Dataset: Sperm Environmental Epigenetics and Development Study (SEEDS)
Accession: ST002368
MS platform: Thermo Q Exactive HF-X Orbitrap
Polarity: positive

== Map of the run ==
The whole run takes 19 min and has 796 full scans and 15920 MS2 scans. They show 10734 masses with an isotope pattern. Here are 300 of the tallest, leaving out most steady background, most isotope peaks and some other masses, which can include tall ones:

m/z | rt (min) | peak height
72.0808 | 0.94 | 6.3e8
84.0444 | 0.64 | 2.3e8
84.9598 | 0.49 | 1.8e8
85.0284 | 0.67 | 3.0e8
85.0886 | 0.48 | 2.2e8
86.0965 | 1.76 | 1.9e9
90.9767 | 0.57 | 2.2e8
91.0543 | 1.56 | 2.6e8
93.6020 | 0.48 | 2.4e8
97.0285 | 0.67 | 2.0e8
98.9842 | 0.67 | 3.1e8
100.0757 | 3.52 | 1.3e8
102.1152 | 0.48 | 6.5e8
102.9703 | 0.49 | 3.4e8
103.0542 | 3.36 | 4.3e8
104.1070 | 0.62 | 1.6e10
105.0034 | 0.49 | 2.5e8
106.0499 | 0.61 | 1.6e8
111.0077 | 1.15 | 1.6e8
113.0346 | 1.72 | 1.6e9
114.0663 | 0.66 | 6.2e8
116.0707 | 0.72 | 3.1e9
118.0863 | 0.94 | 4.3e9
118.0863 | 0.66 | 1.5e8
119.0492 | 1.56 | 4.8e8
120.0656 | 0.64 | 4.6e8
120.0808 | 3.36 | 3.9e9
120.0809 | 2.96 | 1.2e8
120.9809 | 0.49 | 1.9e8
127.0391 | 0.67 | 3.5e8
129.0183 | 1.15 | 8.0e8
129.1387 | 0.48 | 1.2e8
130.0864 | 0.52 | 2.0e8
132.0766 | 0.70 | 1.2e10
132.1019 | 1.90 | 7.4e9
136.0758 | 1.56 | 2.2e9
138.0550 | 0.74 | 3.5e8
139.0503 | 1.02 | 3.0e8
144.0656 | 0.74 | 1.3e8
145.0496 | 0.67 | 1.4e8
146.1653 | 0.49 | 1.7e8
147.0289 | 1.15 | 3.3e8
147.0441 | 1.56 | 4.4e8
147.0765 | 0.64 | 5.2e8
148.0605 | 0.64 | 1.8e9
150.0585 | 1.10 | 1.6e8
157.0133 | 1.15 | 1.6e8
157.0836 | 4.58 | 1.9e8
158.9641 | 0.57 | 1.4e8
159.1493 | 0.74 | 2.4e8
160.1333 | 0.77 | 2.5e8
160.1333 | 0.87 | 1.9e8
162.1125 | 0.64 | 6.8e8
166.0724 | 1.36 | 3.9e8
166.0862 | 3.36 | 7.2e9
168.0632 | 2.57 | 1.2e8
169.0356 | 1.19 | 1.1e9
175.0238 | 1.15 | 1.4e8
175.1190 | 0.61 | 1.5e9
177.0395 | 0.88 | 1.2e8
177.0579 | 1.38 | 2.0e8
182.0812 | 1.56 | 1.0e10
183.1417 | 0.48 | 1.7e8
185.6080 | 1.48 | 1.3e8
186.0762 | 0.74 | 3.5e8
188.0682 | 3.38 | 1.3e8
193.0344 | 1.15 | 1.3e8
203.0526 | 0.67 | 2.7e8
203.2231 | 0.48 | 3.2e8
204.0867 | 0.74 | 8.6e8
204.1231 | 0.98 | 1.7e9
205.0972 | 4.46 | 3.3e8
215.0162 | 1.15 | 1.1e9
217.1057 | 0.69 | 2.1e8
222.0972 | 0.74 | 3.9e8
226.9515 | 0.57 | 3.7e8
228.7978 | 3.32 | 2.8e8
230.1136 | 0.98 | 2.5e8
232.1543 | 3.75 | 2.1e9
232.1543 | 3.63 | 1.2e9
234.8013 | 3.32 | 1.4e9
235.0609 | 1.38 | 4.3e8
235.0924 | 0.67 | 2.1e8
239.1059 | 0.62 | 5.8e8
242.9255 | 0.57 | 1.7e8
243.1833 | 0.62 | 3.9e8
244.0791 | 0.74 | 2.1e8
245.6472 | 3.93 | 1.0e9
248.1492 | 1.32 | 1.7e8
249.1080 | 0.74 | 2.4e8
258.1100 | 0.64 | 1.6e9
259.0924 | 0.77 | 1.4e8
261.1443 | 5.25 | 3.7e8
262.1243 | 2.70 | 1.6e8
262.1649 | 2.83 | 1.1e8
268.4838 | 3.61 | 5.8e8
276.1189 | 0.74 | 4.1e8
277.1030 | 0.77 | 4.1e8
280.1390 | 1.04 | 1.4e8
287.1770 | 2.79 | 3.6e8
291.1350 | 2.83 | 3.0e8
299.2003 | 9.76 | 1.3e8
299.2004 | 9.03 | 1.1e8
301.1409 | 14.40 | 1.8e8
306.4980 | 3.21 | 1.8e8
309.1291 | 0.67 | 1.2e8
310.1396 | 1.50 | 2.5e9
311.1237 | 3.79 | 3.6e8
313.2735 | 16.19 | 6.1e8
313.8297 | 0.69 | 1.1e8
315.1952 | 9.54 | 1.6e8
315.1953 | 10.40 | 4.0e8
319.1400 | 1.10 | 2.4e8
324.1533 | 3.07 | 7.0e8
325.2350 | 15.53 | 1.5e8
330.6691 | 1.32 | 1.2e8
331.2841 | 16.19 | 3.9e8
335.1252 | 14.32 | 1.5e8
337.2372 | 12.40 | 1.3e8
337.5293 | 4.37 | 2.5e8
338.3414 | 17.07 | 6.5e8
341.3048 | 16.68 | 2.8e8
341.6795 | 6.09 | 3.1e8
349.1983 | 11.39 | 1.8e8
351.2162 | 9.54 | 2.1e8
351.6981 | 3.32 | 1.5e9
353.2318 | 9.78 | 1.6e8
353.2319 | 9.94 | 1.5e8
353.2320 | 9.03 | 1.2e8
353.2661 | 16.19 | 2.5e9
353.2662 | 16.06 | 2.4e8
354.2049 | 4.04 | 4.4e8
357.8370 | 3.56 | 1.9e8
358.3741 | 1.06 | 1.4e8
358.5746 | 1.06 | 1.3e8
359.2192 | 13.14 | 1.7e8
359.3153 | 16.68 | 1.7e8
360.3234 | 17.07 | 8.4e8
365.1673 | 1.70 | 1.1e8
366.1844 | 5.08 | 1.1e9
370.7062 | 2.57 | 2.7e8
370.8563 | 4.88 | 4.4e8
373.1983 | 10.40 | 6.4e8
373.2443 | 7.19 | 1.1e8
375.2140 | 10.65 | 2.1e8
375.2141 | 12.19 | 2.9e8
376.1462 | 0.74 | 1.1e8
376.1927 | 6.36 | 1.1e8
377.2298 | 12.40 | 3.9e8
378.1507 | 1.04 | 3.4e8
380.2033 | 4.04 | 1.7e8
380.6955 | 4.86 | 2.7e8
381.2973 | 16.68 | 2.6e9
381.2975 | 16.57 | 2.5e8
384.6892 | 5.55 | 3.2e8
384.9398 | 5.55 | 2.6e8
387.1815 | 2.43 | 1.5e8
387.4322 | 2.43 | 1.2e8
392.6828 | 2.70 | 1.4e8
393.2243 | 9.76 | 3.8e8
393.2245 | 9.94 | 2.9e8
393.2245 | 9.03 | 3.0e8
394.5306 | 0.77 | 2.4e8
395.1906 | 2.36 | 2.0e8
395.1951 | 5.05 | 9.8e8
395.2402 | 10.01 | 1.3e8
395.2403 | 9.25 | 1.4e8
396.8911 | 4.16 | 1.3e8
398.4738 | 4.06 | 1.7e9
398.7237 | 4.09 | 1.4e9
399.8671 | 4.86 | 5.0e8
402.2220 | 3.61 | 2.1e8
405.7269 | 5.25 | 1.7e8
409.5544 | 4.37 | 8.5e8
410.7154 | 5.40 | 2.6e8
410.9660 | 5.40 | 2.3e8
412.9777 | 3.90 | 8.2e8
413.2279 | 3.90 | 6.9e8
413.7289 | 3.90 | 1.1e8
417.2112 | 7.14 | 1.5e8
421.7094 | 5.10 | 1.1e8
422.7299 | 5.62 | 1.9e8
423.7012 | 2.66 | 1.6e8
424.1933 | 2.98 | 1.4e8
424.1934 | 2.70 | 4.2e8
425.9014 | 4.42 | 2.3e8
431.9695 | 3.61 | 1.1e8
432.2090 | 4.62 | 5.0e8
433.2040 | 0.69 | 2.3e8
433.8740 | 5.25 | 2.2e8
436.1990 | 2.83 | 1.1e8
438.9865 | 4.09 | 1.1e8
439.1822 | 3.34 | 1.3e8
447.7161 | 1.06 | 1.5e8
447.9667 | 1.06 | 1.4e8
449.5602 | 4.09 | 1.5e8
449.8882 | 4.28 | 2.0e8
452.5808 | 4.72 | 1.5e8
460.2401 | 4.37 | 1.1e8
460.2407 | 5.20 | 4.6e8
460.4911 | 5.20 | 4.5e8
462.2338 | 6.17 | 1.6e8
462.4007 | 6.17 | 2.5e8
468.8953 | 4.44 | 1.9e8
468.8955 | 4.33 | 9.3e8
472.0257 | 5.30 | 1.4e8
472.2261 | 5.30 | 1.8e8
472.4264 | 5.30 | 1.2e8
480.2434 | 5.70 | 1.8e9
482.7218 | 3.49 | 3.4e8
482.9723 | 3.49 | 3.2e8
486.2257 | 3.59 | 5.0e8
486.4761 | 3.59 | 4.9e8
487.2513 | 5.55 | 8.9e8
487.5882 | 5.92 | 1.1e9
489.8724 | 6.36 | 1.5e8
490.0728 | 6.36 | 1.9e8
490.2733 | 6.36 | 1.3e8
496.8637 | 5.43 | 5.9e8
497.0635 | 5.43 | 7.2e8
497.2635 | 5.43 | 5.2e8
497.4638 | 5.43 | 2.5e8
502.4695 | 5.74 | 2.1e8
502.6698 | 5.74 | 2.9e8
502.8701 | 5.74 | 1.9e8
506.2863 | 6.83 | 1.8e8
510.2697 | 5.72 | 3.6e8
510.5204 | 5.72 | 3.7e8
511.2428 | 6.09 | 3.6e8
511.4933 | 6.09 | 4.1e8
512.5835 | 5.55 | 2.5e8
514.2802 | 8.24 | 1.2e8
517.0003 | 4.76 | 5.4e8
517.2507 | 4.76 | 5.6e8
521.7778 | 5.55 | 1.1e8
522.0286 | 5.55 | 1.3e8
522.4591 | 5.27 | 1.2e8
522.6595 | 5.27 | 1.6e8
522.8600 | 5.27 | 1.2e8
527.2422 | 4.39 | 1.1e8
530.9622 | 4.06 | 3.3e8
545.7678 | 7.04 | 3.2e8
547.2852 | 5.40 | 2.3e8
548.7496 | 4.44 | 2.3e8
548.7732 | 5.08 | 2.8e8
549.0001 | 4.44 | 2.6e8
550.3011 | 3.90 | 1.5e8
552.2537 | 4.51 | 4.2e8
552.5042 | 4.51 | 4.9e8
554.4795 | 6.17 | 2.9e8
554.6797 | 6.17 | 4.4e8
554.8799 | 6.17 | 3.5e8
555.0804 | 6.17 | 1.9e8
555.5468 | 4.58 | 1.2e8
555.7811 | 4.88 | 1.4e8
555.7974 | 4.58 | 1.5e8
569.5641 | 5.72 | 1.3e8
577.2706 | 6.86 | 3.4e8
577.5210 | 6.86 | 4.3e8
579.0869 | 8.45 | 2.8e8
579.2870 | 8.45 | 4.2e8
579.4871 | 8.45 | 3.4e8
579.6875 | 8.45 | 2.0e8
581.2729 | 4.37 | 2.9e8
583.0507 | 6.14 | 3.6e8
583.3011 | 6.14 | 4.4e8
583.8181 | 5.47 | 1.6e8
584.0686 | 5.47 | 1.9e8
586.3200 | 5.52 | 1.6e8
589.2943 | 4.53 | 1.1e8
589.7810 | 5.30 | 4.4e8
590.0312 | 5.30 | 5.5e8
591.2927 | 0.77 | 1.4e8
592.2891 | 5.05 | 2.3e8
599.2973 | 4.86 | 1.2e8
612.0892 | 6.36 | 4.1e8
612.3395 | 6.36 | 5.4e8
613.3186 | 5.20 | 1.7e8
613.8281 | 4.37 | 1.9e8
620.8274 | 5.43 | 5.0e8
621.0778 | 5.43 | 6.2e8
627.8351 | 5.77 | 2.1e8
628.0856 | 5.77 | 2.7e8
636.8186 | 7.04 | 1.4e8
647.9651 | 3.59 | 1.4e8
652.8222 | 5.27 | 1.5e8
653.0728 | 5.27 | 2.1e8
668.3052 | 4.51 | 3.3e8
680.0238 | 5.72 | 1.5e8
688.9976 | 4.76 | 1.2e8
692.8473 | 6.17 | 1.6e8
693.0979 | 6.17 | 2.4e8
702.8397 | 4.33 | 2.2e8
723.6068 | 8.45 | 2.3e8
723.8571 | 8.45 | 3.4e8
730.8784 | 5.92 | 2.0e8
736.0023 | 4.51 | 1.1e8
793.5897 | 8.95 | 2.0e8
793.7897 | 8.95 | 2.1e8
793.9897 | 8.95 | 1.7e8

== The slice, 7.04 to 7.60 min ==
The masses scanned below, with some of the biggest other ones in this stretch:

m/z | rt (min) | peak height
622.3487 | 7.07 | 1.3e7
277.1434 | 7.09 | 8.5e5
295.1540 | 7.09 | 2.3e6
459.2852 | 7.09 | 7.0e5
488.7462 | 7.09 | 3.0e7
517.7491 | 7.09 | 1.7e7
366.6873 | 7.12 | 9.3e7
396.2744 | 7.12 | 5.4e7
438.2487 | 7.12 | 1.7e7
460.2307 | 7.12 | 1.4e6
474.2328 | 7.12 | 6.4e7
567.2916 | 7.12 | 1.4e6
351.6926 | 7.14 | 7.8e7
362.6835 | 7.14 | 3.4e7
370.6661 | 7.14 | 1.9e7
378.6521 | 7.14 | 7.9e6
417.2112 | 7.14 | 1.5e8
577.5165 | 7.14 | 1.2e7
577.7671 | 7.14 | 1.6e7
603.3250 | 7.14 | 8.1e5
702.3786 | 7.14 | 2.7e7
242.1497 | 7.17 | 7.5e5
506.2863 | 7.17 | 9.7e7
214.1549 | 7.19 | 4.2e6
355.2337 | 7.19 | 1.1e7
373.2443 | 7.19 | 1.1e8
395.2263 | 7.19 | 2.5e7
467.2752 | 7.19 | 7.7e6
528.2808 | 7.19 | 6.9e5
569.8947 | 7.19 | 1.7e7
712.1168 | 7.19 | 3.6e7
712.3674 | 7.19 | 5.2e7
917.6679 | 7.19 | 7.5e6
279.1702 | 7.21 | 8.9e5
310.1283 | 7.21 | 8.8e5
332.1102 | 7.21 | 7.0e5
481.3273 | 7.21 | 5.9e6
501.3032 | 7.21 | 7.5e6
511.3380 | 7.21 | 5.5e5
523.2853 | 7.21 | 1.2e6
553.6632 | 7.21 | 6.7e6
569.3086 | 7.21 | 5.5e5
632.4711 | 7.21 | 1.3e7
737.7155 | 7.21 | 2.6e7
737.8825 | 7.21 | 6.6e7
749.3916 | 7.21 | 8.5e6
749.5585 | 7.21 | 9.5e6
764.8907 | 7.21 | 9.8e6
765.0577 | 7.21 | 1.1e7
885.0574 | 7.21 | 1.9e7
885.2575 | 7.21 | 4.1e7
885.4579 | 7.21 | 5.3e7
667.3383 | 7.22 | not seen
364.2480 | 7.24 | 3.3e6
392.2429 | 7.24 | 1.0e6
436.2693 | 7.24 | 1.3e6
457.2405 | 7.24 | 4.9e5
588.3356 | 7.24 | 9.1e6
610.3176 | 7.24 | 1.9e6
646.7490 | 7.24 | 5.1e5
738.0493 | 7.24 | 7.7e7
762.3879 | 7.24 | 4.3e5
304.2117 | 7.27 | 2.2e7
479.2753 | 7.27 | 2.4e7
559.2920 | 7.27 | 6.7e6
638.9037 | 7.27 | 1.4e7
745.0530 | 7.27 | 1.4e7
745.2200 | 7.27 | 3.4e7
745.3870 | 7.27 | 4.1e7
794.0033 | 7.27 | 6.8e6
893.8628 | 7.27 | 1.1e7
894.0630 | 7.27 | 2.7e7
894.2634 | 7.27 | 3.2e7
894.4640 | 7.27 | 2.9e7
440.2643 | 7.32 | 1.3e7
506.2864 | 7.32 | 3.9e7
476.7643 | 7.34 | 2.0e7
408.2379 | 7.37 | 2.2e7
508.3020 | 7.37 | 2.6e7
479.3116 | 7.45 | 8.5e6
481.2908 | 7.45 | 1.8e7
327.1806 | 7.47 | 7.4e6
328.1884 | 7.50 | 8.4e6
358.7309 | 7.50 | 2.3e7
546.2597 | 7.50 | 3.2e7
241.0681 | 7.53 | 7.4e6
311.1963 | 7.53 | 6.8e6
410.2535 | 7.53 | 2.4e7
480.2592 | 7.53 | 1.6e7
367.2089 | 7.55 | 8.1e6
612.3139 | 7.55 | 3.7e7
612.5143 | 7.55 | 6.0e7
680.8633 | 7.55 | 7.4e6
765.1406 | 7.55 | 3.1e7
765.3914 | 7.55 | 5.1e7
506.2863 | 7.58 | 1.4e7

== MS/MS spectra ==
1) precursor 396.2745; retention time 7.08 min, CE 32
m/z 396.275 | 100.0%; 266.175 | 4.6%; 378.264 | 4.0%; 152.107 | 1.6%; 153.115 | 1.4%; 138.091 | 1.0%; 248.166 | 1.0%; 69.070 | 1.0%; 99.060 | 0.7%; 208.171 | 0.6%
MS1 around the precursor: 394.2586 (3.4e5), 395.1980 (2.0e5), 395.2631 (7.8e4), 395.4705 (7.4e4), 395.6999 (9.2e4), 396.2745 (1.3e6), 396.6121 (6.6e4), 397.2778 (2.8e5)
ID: The ion is C22H38NO5+. (p = 0.99).
Fragment ions:
- 69.070 = C5H9+
- 138.091 = C8H12NO+
- 152.107 = C9H14NO+
- 266.175 = C15H24NO3+
- 378.264 = C22H36NO4+
- 396.275 = C22H38NO5+ precursor

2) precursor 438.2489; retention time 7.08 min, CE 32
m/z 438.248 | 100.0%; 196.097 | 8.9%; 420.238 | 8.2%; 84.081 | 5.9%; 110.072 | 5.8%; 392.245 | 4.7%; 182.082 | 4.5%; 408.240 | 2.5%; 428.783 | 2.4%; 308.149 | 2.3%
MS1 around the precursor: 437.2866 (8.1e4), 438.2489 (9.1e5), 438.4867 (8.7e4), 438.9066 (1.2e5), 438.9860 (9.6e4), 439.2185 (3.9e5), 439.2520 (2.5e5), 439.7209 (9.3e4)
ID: The ion is C23H36NO7+. (p = 0.98).
Fragment ions:
- 84.081 = C5H10N+
- 182.082 = C9H12NO3+
- 196.097 = C10H14NO3+
- 308.149 = C16H22NO5+
- 392.245 = C22H34NO5+
- 408.240 = C22H34NO6+
- 420.238 = C23H34NO6+
- 438.248 = C23H36NO7+ precursor

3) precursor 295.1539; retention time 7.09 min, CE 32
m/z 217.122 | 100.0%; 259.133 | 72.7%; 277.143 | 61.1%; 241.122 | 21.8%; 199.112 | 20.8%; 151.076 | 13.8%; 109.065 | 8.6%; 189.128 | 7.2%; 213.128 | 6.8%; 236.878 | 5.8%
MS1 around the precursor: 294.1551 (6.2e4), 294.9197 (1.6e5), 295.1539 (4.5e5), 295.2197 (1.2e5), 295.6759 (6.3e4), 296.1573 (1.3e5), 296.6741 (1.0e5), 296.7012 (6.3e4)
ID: Ion C16H23O5+, likely [M+H]+ of C16H22O5; structure open. (p = 0.92).
Fragment ions:
- 109.065 = C7H9O+
- 151.076 = C9H11O2+
- 189.128 = C13H17O+
- 199.112 = C14H15O+
- 213.128 = C15H17O+
- 217.122 = C14H17O2+
- 241.122 = C16H17O2+
- 259.133 = C16H19O3+
- 277.143 = C16H21O4+

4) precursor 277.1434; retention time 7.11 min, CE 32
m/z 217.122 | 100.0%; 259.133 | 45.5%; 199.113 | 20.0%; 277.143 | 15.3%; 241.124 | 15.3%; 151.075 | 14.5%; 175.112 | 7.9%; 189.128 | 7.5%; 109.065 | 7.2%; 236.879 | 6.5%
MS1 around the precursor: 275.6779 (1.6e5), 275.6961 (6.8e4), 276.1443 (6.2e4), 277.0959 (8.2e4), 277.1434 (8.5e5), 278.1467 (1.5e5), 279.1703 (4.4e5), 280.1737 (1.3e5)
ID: Elutes with scan 3, and together they fit one molecule, C16H22O5, as [M+H]+ there and [M+H-H2O]+ here. The ion is then C16H21O4+.
Fragment ions:
- 109.065 = C7H9O+
- 151.075 = C9H11O2+
- 175.112 = C12H15O+
- 189.128 = C13H17O+
- 217.122 = C14H17O2+
- 259.133 = C16H19O3+
- 277.143 = C16H21O4+ precursor

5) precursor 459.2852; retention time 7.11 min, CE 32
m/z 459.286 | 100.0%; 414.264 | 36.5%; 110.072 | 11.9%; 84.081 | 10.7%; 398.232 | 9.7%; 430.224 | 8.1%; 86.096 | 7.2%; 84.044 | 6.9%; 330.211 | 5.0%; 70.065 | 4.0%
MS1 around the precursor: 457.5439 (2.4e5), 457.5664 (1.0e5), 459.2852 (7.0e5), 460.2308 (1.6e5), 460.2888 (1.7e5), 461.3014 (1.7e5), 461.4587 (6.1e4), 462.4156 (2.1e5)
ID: Precursor loses CH3NO to 414.264. Low-mass fragments fit 110.072 C5H8N3+, 86.096 C5H12N+, 84.081 C5H10N+, 84.044 C4H6NO+, 70.065 C4H8N+. No confident formula. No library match.

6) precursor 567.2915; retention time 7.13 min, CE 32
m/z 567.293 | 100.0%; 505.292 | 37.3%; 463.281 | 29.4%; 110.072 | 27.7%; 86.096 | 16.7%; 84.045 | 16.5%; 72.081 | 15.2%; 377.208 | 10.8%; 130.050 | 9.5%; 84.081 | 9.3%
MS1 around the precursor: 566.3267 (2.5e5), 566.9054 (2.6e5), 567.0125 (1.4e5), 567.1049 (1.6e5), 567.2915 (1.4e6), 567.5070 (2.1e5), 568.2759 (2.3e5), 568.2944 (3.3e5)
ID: Low-mass fragments fit 130.050 C5H8NO3+, 110.072 C5H8N3+, 86.096 C5H12N+, 84.081 C5H10N+, 84.045 C4H6NO+, 72.081 C4H10N+. Formula candidates: C21H43N8O8S+ 0.17. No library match.

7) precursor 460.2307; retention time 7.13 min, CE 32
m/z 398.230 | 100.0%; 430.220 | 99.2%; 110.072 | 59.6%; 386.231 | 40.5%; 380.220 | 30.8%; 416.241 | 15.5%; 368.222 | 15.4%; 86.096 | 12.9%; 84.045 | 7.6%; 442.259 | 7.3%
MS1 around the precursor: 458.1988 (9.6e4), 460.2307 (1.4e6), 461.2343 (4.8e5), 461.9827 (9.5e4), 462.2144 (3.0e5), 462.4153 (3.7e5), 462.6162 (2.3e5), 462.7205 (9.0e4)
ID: The ion is C23H35NNaO7+. Another ion of the same compound would help confirm this. (p = 0.96).
Fragment ions:
- 84.045 = C4H6NO+
- 86.096 = C5H12N+
- 368.222 = C23H30NO3+
- 380.220 = C22H31NNaO3+
- 386.231 = C21H33NNaO4+
- 398.230 = C22H33NNaO4+
- 416.241 = C22H35NNaO5+
- 430.220 = C22H33NNaO6+

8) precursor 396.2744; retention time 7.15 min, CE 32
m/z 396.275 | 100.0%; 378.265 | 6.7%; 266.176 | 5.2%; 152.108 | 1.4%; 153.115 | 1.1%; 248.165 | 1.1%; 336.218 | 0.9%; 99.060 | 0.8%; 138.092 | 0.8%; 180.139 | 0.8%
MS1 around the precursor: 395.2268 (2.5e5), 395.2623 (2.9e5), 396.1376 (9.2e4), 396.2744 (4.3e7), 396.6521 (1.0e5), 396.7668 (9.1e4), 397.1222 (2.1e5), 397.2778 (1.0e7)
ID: The ion is C22H38NO5+. (p = 0.99).
Fragment ions:
- 138.092 = C8H12NO+
- 152.108 = C9H14NO+
- 180.139 = C11H18NO+
- 248.165 = C15H22NO2+
- 266.176 = C15H24NO3+
- 336.218 = C19H30NO4+
- 378.265 = C22H36NO4+
- 396.275 = C22H38NO5+ precursor

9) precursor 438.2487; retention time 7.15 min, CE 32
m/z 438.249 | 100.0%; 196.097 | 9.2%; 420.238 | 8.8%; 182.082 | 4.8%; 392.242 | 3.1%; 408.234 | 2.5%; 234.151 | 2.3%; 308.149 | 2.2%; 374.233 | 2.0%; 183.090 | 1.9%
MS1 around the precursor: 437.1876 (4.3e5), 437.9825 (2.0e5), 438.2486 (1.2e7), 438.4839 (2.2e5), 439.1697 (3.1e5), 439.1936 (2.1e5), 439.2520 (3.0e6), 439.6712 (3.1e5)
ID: The ion is C23H36NO7+. (p = 0.98).
Fragment ions:
- 182.082 = C9H12NO3+
- 183.090 = C9H13NO3+•
- 196.097 = C10H14NO3+
- 308.149 = C16H22NO5+
- 374.233 = C22H32NO4+
- 420.238 = C23H34NO6+
- 438.249 = C23H36NO7+ precursor

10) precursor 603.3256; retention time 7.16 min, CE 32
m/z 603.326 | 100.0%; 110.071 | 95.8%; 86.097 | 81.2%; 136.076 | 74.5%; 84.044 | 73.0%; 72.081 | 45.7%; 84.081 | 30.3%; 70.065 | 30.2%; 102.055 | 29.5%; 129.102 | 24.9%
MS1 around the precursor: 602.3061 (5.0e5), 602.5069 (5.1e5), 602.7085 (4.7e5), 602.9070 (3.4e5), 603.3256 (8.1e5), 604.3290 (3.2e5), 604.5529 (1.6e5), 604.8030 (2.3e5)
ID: Low-mass fragments fit 136.076 C8H10NO+, 110.071 C5H8N3+, 102.055 C4H8NO2+, 86.097 C5H12N+, 84.081 C5H10N+, 84.044 C4H6NO+, 72.081 C4H10N+, 70.065 C4H8N+. No confident formula. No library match. The spectrum may be mixed.

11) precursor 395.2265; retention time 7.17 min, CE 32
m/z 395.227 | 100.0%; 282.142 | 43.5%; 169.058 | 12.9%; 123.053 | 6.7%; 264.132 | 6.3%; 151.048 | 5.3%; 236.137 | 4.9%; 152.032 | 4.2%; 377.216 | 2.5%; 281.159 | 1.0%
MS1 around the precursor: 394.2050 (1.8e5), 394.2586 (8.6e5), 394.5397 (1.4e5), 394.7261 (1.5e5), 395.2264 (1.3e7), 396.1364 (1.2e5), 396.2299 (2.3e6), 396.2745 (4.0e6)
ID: Ion C17H32N4NaO5+, likely [M+Na]+ of C17H32N4O5; structure open. (p = 0.99).
Fragment ions:
- 123.053 = C4H8N2NaO+
- 151.048 = C5H8N2NaO2+
- 152.032 = C5H7NNaO3+
- 169.058 = C5H10N2NaO3+
- 236.137 = C10H19N3NaO2+
- 264.132 = C11H19N3NaO3+
- 282.142 = C11H21N3NaO4+
- 377.216 = C17H30N4NaO4+
- 395.227 = C17H32N4NaO5+ precursor

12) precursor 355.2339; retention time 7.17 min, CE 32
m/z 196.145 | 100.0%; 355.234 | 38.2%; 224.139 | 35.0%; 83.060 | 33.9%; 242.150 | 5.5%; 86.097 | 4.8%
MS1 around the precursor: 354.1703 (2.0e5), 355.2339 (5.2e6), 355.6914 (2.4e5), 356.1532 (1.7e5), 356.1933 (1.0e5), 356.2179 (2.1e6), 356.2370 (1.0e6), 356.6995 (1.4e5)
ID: Best ion formula, uncertain: C17H31N4O4+. (p = 0.79).
Fragment ions:
- 83.060 = C4H7N2+
- 86.097 = C5H12N+
- 196.145 = C10H18N3O+
- 224.139 = C11H18N3O2+
- 242.150 = C11H20N3O3+
- 355.234 = C17H31N4O4+ precursor

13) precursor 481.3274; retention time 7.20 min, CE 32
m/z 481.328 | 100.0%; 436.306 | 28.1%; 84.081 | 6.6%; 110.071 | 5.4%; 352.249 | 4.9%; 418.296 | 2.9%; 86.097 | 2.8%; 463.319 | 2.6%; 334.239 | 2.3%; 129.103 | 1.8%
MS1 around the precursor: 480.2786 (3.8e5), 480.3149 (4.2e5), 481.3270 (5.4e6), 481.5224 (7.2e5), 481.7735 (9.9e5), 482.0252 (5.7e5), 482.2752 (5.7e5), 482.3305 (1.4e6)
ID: Best ion formula, uncertain: C26H45N2O6+. (p = 0.83).
Fragment ions:
- 84.081 = C5H10N+
- 86.097 = C5H12N+
- 129.103 = C6H13N2O+
- 334.239 = C20H32NO3+
- 352.249 = C20H34NO4+
- 418.296 = C25H40NO4+
- 436.306 = C25H42NO5+
- 463.319 = C26H43N2O5+
- 481.328 = C26H45N2O6+ precursor

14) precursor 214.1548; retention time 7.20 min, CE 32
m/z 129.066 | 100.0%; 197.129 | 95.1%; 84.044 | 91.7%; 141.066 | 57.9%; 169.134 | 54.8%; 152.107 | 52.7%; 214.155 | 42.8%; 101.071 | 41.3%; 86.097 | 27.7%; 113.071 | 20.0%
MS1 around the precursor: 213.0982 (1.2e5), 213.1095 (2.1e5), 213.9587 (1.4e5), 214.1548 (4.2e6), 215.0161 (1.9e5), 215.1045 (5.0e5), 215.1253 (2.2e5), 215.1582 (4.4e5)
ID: The ion is C10H20N3O2+. (p = 0.90).
Fragment ions:
- 84.044 = C4H6NO+
- 86.097 = C5H12N+
- 101.071 = C4H9N2O+
- 113.071 = C5H9N2O+
- 129.066 = C5H9N2O2+
- 141.066 = C6H9N2O2+
- 152.107 = C9H14NO+
- 169.134 = C9H17N2O+
- 197.129 = C10H17N2O2+
- 214.155 = C10H20N3O2+ precursor

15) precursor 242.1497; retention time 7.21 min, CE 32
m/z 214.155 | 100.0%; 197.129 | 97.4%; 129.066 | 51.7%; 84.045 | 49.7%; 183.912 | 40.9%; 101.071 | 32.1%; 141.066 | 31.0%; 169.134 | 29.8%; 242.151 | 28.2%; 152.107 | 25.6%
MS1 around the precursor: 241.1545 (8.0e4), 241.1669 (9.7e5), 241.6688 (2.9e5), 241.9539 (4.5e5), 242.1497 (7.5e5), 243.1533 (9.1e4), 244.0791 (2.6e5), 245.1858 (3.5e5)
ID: Best ion formula, uncertain: C11H20N3O3+. (p = 0.82) Likely class: Carboxylic acids and derivatives. May be an in-source fragment. The spectrum may be mixed.
Fragment ions:
- 84.045 = C4H6NO+
- 101.071 = C4H9N2O+
- 129.066 = C5H9N2O2+
- 141.066 = C6H9N2O2+
- 152.107 = C9H14NO+
- 169.134 = C9H17N2O+
- 197.129 = C10H17N2O2+
- 214.155 = C10H20N3O2+
- 242.151 = C11H20N3O3+ precursor

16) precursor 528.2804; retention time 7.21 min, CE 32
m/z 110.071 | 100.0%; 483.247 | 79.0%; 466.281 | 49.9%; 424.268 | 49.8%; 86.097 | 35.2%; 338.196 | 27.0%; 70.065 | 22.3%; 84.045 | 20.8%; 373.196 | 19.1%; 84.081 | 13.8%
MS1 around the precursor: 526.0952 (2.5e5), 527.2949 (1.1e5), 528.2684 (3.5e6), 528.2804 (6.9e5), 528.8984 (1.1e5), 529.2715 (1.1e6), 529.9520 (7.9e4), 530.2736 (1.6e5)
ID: Low-mass fragments fit 110.071 C5H8N3+, 86.097 C5H12N+, 84.081 C5H10N+, 84.045 C4H6NO+, 70.065 C4H8N+. No confident formula. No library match. The spectrum may be mixed.

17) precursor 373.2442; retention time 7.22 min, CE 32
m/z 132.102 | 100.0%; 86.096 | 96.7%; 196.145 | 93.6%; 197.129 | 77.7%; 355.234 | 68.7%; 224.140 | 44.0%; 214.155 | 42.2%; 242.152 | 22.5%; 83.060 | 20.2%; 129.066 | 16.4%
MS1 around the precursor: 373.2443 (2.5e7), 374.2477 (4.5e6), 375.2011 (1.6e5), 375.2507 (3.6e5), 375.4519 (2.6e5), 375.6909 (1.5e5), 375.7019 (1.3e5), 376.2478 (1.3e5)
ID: Appears at about the same time as scan 11, and together they fit one molecule, C17H32N4O5, as [M+Na]+ there and [M+H]+ here. So this ion is probably C17H33N4O5+.
Fragment ions:
- 83.060 = C4H7N2+
- 86.096 = C5H12N+
- 129.066 = C5H9N2O2+
- 132.102 = C6H14NO2+
- 196.145 = C10H18N3O+
- 197.129 = C10H17N2O2+
- 214.155 = C10H20N3O2+
- 224.140 = C11H18N3O2+
- 355.234 = C17H31N4O4+

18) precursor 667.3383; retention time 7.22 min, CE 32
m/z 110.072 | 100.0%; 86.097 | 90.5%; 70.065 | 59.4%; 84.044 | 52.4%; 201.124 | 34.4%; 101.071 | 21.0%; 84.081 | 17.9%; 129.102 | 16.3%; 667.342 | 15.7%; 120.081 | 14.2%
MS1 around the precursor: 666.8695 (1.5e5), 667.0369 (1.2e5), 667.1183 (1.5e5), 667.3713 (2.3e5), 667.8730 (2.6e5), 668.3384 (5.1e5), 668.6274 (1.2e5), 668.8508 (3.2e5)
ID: Low-mass fragments fit 129.102 C6H13N2O+, 120.081 C8H10N+, 110.072 C5H8N3+, 101.071 C4H9N2O+, 86.097 C5H12N+, 84.081 C5H10N+, 84.044 C4H6NO+, 70.065 C4H8N+. No confident formula. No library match.

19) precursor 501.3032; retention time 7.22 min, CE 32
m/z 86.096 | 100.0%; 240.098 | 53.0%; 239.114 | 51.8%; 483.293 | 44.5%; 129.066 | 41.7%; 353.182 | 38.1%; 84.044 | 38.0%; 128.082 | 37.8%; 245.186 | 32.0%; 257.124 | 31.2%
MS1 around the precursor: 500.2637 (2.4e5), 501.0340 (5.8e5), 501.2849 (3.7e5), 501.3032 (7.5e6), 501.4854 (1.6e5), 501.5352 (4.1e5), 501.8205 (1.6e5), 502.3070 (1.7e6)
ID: Ion C22H41N6O7+, likely [M+H]+ of C22H40N6O7; structure open. (p = 0.96).
Fragment ions:
- 84.044 = C4H6NO+
- 86.096 = C5H12N+
- 128.082 = C5H10N3O+
- 129.066 = C5H9N2O2+
- 240.098 = C10H14N3O4+
- 245.186 = C12H25N2O3+
- 257.124 = C10H17N4O4+
- 353.182 = C16H25N4O5+
- 483.293 = C22H39N6O6+

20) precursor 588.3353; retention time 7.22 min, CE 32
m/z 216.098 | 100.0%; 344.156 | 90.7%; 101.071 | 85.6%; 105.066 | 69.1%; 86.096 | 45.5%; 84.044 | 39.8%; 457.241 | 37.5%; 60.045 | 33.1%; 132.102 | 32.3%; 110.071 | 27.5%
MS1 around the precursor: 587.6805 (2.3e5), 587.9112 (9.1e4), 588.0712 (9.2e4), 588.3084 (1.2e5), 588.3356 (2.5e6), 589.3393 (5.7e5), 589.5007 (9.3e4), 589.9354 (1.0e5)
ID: Ion C25H46N7O9+, likely [M+H]+ of C25H45N7O9; structure open. (p = 0.99). Likely class: Carboxylic acids and derivatives.
Fragment ions:
- 60.045 = C2H6NO+
- 84.044 = C4H6NO+
- 86.096 = C5H12N+
- 101.071 = C4H9N2O+
- 105.066 = C3H9N2O2+
- 110.071 = C5H8N3+
- 132.102 = C6H14NO2+
- 216.098 = C8H14N3O4+
- 344.156 = C13H22N5O6+
- 457.241 = C19H33N6O7+

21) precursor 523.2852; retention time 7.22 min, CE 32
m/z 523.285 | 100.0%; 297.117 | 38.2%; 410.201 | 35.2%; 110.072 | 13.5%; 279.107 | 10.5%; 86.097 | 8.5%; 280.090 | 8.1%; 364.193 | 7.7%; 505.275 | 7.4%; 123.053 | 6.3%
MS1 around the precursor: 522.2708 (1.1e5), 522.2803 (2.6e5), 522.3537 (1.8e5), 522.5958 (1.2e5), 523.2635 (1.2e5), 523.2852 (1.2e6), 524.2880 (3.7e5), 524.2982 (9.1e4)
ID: Elutes with scan 19, and the two masses fit one molecule, C22H40N6O7, as [M+H]+ there and [M+Na]+ here. That would make the ion C22H40N6NaO7+.
Fragment ions:
- 86.097 = C5H12N+
- 110.072 = C5H8N3+
- 123.053 = C4H8N2NaO+
- 279.107 = C10H16N4NaO4+
- 280.090 = C10H15N3NaO5+
- 297.117 = C10H18N4NaO5+
- 410.201 = C16H29N5NaO6+
- 505.275 = C22H38N6NaO6+
- 523.285 = C22H40N6NaO7+ precursor

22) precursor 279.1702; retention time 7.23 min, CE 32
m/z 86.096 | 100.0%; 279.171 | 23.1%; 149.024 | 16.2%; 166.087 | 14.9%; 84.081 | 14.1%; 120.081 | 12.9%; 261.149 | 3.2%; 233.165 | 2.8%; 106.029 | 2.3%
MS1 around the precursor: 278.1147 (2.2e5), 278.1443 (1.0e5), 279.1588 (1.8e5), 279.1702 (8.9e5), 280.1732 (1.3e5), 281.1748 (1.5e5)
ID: Putatively H-Leu-Phe-OH (C15H22N2O3, [M+H]+): CC(C)CC(N)C(=O)NC(Cc1ccccc1)C(=O)O A positional isomer or stereoisomer could give the same spectrum.
Fragment ions:
- 86.096 = C5H12N+
- 120.081 = C8H10N+
- 149.024 = C8H5O3+
- 166.087 = C9H12NO2+
- 233.165 = C14H21N2O+
- 279.171 = C15H23N2O3+ precursor

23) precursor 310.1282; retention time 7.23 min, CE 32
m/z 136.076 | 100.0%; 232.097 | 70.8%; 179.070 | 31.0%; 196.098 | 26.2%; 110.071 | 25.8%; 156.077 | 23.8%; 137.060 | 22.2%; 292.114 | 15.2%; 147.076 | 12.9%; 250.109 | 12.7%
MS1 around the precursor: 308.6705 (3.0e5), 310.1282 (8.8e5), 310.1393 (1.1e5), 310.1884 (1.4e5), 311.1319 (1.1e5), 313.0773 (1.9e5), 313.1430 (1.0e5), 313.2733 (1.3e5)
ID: Ion C15H20NO6+, likely [M+H]+ of C15H19NO6; structure open. (p = 0.97). Likely class: Carboxylic acids and derivatives.
Structure candidates for C15H19NO6 [M+H]+, most likely first:
- COC(=O)C(Cc1ccc(O)cc1)NC(=O)CCCC(=O)O (in silico) 0.12
- not listed 0.88
Fragment ions:
- 136.076 = C8H10NO+
- 137.060 = C8H9O2+
- 179.070 = C10H11O3+
- 196.098 = C10H14NO3+
- 232.097 = C13H14NO3+

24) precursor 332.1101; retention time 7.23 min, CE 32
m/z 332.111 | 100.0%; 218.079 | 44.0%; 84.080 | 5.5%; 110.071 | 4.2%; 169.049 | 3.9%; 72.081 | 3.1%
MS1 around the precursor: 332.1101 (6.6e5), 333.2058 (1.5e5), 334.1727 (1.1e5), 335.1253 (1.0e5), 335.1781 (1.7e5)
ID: Appears at about the same time as scan 23, and together they fit one molecule, C15H19NO6, as [M+H]+ there and [M+Na]+ here. The ion is then C15H19NNaO6+.
Fragment ions:
- 72.081 = C4H10N+
- 84.080 = C5H10N+
- 218.079 = C10H13NNaO3+
- 332.111 = C15H19NNaO6+ precursor

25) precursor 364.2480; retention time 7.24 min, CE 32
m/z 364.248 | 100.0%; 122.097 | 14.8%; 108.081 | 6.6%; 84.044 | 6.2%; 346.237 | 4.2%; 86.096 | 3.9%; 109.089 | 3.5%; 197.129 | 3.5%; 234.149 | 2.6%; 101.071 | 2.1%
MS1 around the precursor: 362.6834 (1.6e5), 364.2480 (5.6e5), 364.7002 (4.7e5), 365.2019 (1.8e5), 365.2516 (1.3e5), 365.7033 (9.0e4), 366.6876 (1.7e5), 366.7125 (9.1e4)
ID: Best ion formula, uncertain: C21H34NO4+. (p = 0.51).
Fragment ions:
- 84.044 = C4H6NO+
- 86.096 = C5H12N+
- 108.081 = C7H10N+
- 122.097 = C8H12N+
- 234.149 = C14H20NO2+
- 346.237 = C21H32NO3+
- 364.248 = C21H34NO4+ precursor

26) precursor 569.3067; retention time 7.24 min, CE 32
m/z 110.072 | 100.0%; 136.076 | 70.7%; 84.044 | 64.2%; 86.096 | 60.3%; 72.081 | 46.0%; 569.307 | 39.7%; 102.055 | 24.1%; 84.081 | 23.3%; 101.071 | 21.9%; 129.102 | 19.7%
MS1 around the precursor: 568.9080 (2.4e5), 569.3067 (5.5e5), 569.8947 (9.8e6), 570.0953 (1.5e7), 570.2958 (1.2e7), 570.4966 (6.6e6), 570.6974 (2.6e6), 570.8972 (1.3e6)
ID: Low-mass fragments fit 136.076 C8H10NO+, 129.102 C6H13N2O+, 110.072 C5H8N3+, 102.055 C4H8NO2+, 101.071 C4H9N2O+, 86.096 C5H12N+, 84.081 C5H10N+, 84.044 C4H6NO+, 72.081 C4H10N+. No confident formula. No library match. The spectrum may be mixed.

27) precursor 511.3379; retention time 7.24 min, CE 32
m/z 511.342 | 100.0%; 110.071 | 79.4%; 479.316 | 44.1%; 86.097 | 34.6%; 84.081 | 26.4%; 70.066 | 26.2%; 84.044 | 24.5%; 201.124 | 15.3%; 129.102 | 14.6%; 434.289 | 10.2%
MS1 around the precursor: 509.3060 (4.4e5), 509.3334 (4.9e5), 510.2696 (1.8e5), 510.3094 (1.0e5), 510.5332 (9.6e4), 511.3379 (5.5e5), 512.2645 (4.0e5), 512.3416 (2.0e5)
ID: Low-mass fragments fit 110.071 C5H8N3+, 86.097 C5H12N+, 84.081 C5H10N+, 84.044 C4H6NO+, 70.066 C4H8N+. No confident formula. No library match.

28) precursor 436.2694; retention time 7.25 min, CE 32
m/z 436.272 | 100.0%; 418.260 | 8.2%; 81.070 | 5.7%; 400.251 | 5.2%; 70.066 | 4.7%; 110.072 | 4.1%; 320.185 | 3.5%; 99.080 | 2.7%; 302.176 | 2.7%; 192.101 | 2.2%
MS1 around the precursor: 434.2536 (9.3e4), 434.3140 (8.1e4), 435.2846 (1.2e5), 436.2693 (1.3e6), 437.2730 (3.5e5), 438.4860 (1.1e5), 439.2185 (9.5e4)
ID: The ion is C24H38NO6+. (p = 0.99).
Fragment ions:
- 70.066 = C4H8N+
- 81.070 = C6H9+
- 99.080 = C6H11O+
- 192.101 = C11H14NO2+
- 302.176 = C18H24NO3+
- 320.185 = C18H26NO4+
- 418.260 = C24H36NO5+
- 436.272 = C24H38NO6+ precursor

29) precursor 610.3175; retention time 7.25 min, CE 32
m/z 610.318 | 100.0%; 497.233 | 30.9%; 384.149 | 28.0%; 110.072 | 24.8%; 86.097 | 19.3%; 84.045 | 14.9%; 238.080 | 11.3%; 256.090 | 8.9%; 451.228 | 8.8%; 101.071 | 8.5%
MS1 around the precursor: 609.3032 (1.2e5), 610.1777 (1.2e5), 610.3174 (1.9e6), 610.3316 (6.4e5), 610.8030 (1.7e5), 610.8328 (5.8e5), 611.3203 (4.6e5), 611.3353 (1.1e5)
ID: Comes out with scan 20, and the two masses fit one molecule, C25H45N7O9, as [M+H]+ there and [M+Na]+ here. The ion is then C25H45N7NaO9+.
Fragment ions:
- 84.045 = C4H6NO+
- 86.097 = C5H12N+
- 101.071 = C4H9N2O+
- 110.072 = C5H8N3+
- 238.080 = C8H13N3NaO4+
- 256.090 = C8H15N3NaO5+
- 451.228 = C18H32N6NaO6+
- 497.233 = C19H34N6NaO8+
- 610.318 = C25H45N7NaO9+ precursor

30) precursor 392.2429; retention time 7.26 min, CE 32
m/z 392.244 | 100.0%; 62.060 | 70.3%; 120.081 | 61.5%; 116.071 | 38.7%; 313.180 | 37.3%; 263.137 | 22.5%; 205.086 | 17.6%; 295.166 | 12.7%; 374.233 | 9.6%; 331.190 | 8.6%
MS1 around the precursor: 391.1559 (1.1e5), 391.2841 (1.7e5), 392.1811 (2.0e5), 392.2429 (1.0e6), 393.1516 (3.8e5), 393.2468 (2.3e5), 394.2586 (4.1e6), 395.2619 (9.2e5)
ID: Best ion formula, uncertain: C22H34NO5+. (p = 0.83).
Fragment ions:
- 62.060 = C2H8NO+
- 116.071 = C5H10NO2+
- 120.081 = C8H10N+
- 205.086 = C12H13O3+
- 313.180 = C20H25O3+
- 331.190 = C20H27O4+
- 374.233 = C22H32NO4+
- 392.244 = C22H34NO5+ precursor

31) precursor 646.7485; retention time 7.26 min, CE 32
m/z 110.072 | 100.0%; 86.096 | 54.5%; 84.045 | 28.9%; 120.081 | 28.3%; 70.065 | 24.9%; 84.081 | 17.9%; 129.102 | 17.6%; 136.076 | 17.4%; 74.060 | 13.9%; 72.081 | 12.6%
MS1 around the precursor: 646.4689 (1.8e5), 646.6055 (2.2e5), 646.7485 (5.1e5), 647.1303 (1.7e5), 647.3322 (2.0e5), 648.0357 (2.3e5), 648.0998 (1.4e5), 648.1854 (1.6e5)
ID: Low-mass fragments fit 136.076 C8H10NO+, 129.102 C6H13N2O+, 120.081 C8H10N+, 110.072 C5H8N3+, 86.096 C5H12N+, 84.081 C5H10N+, 84.045 C4H6NO+, 74.060 C3H8NO+, 72.081 C4H10N+, 70.065 C4H8N+. No confident formula. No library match. The spectrum may be mixed.

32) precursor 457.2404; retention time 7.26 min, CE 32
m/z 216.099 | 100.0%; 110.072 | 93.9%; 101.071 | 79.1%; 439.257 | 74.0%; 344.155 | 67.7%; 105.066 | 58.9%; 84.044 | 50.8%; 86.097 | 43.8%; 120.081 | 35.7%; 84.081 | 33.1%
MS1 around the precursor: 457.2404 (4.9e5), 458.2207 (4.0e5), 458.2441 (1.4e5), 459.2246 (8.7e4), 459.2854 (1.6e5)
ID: Elutes with scan 20, whose fragments include this mass, so it may be a piece broken off in the ion source. Without that clue: Best ion formula, uncertain: C19H33N6O7+. The call may need more than this one scan. (p = 0.71).
Structure candidates for C19H32N6O7 [M+H]+, most likely first:
- CC(C)CC(NC(=O)C(CC(N)=O)NC(=O)C(N)CC(N)=O)C(=O)N1CCCC1C(=O)O (in silico) 0.07
- CCC(C)C(NC(=O)C(CC(N)=O)NC(=O)C(N)CC(N)=O)C(=O)N1CCCC1C(=O)O (in silico) 0.03
- not listed 0.90
Fragment ions:
- 84.044 = C4H6NO+
- 84.081 = C5H10N+
- 86.097 = C5H12N+
- 101.071 = C4H9N2O+
- 105.066 = C3H9N2O2+
- 110.072 = C5H8N3+
- 120.081 = C8H10N+
- 216.099 = C8H14N3O4+

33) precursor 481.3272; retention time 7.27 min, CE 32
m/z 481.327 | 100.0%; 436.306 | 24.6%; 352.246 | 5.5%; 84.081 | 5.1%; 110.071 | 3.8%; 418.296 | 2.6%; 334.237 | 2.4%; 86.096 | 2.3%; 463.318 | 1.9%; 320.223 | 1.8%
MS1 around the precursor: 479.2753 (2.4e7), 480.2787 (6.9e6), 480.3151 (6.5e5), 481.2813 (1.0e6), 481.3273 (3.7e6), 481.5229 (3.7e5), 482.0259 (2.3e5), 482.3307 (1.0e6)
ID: Best ion formula, uncertain: C26H45N2O6+. (p = 0.83).
Fragment ions:
- 84.081 = C5H10N+
- 86.096 = C5H12N+
- 320.223 = C19H30NO3+
- 334.237 = C20H32NO3+
- 418.296 = C25H40NO4+
- 436.306 = C25H42NO5+
- 463.318 = C26H43N2O5+
- 481.327 = C26H45N2O6+ precursor

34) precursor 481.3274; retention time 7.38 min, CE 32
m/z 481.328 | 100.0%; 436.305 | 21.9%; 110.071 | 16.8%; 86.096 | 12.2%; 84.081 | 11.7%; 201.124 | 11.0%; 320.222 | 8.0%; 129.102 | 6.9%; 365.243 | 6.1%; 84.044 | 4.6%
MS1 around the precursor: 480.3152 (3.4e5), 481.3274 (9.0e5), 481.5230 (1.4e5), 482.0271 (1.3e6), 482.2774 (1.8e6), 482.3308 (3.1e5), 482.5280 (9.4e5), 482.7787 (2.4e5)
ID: Best ion formula, uncertain: C26H45N2O6+. A better scan would help confirm this. (p = 0.82) The spectrum may be mixed.
Fragment ions:
- 84.044 = C4H6NO+
- 84.081 = C5H10N+
- 86.096 = C5H12N+
- 129.102 = C6H13N2O+
- 201.124 = C9H17N2O3+
- 320.222 = C19H30NO3+
- 365.243 = C20H33N2O4+
- 436.305 = C25H42NO5+
- 481.328 = C26H45N2O6+ precursor

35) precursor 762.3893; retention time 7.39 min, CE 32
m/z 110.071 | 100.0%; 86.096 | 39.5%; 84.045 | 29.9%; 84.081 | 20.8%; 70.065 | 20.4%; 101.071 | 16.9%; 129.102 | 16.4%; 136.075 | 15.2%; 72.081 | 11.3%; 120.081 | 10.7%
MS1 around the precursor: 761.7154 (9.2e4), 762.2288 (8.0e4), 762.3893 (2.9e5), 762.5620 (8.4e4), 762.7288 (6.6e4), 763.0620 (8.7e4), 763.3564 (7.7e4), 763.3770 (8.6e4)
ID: Low-mass fragments fit 129.102 C6H13N2O+, 120.081 C8H10N+, 110.071 C5H8N3+, 101.071 C4H9N2O+, 86.096 C5H12N+, 84.081 C5H10N+, 84.045 C4H6NO+, 72.081 C4H10N+, 70.065 C4H8N+. No confident formula. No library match. The spectrum may be mixed.

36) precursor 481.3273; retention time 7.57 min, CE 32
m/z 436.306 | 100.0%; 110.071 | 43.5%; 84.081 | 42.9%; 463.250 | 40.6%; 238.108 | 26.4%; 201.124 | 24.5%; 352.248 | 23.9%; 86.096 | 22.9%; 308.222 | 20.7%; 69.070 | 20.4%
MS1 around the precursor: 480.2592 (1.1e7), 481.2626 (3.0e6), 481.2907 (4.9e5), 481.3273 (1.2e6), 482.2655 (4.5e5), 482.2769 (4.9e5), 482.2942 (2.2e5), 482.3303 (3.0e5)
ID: The ion is C26H45N2O6+. A better scan would help confirm this. (p = 0.94) The spectrum may be mixed.
Fragment ions:
- 69.070 = C5H9+
- 84.081 = C5H10N+
- 86.096 = C5H12N+
- 201.124 = C9H17N2O3+
- 238.108 = C12H16NO4+
- 308.222 = C18H30NO3+
- 352.248 = C20H34NO4+
- 436.306 = C25H42NO5+

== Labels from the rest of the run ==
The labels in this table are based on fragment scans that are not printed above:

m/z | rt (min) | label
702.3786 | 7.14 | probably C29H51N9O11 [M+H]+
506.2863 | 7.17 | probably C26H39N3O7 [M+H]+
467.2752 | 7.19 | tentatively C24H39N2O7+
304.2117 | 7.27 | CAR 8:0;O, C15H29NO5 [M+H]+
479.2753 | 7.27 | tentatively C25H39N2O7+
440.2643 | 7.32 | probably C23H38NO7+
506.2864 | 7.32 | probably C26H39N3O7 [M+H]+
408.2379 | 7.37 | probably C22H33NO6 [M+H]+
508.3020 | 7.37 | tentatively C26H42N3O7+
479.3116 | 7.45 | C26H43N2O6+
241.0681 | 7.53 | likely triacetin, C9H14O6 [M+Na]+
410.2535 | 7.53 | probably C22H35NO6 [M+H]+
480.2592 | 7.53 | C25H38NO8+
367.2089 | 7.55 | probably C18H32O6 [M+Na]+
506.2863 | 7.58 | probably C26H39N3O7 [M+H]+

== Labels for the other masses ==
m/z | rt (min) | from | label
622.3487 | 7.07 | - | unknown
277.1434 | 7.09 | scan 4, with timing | probably [M+H-H2O]+ of the molecule that gives 295.1540 (C16H22O5)
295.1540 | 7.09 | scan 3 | probably C16H22O5 [M+H]+
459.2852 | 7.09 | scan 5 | unknown
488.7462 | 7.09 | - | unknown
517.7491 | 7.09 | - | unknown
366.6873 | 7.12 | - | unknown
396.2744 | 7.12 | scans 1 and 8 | C22H38NO5+
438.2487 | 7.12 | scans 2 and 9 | C23H36NO7+
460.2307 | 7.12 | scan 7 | probably C23H35NNaO7+
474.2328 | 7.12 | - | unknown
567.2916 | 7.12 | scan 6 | unknown
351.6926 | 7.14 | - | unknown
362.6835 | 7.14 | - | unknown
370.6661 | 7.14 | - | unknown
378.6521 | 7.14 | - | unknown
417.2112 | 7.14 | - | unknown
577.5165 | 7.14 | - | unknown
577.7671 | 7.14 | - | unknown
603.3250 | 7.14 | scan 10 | unknown
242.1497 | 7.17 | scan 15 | tentatively C11H20N3O3+ (the spectrum may be mixed)
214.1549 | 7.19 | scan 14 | C10H20N3O2+
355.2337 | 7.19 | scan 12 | tentatively C17H31N4O4+
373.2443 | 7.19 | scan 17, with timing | probably [M+H]+ of the molecule that gives 395.2263 (C17H32N4O5)
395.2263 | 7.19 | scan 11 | probably C17H32N4O5 [M+Na]+
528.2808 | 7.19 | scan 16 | unknown
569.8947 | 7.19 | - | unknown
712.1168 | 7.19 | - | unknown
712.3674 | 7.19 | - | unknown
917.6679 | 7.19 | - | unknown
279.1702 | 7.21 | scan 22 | putatively H-Leu-Phe-OH or an isomer, C15H22N2O3 [M+H]+
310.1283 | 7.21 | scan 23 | probably C15H19NO6 [M+H]+
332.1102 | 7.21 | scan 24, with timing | probably [M+Na]+ of the molecule that gives 310.1283 (C15H19NO6)
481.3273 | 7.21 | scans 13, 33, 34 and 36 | tentatively C26H45N2O6+
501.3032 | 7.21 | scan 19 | probably C22H40N6O7 [M+H]+
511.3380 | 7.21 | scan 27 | unknown
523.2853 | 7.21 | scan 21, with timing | probably [M+Na]+ of the molecule that gives 501.3032 (C22H40N6O7)
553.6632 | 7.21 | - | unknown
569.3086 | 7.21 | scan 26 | unknown
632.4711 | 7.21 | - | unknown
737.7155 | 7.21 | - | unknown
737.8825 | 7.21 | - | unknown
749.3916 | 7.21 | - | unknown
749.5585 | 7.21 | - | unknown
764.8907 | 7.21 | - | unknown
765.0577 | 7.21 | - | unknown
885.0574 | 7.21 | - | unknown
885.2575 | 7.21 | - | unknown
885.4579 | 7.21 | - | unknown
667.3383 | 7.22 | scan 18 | unknown
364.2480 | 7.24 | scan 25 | tentatively C21H34NO4+
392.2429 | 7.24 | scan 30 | tentatively C22H34NO5+
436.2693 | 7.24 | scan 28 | C24H38NO6+
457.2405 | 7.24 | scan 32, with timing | C19H33N6O7+, probably an in-source fragment of the molecule that gives 588.3356 (C25H45N7O9)
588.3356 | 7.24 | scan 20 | probably C25H45N7O9 [M+H]+
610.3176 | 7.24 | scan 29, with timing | probably [M+Na]+ of the molecule that gives 588.3356 (C25H45N7O9)
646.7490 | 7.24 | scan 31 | unknown
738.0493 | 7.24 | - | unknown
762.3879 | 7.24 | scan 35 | unknown
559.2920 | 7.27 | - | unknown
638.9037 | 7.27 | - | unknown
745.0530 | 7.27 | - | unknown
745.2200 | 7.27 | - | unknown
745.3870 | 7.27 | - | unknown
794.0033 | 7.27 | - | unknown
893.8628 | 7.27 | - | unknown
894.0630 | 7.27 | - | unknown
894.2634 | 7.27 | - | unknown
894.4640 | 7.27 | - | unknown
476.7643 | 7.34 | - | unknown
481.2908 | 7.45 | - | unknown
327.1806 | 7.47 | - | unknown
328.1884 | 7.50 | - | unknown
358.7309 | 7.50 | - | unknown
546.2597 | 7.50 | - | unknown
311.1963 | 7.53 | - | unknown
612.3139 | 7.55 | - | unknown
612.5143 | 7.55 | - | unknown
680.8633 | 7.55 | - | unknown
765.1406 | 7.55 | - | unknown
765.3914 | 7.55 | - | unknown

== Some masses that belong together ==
- At 7.09 min, 2 masses probably come from one molecule, C16H22O5: 295.1540 [M+H]+ and 277.1434 [M+H-H2O]+.
- At 7.19 min, 2 masses probably come from one molecule, C17H32N4O5: 395.2263 [M+Na]+ and 373.2443 [M+H]+.
- At 7.21 min, 2 masses probably come from one molecule, C22H40N6O7: 501.3032 [M+H]+ and 523.2853 [M+Na]+.
- At 7.21 min, 2 masses probably come from one molecule, C15H19NO6: 310.1283 [M+H]+ and 332.1102 [M+Na]+.
- At 7.24 min, 3 masses probably come from one molecule, C25H45N7O9: 588.3356 [M+H]+, 610.3176 [M+Na]+ and 457.2405 fragment.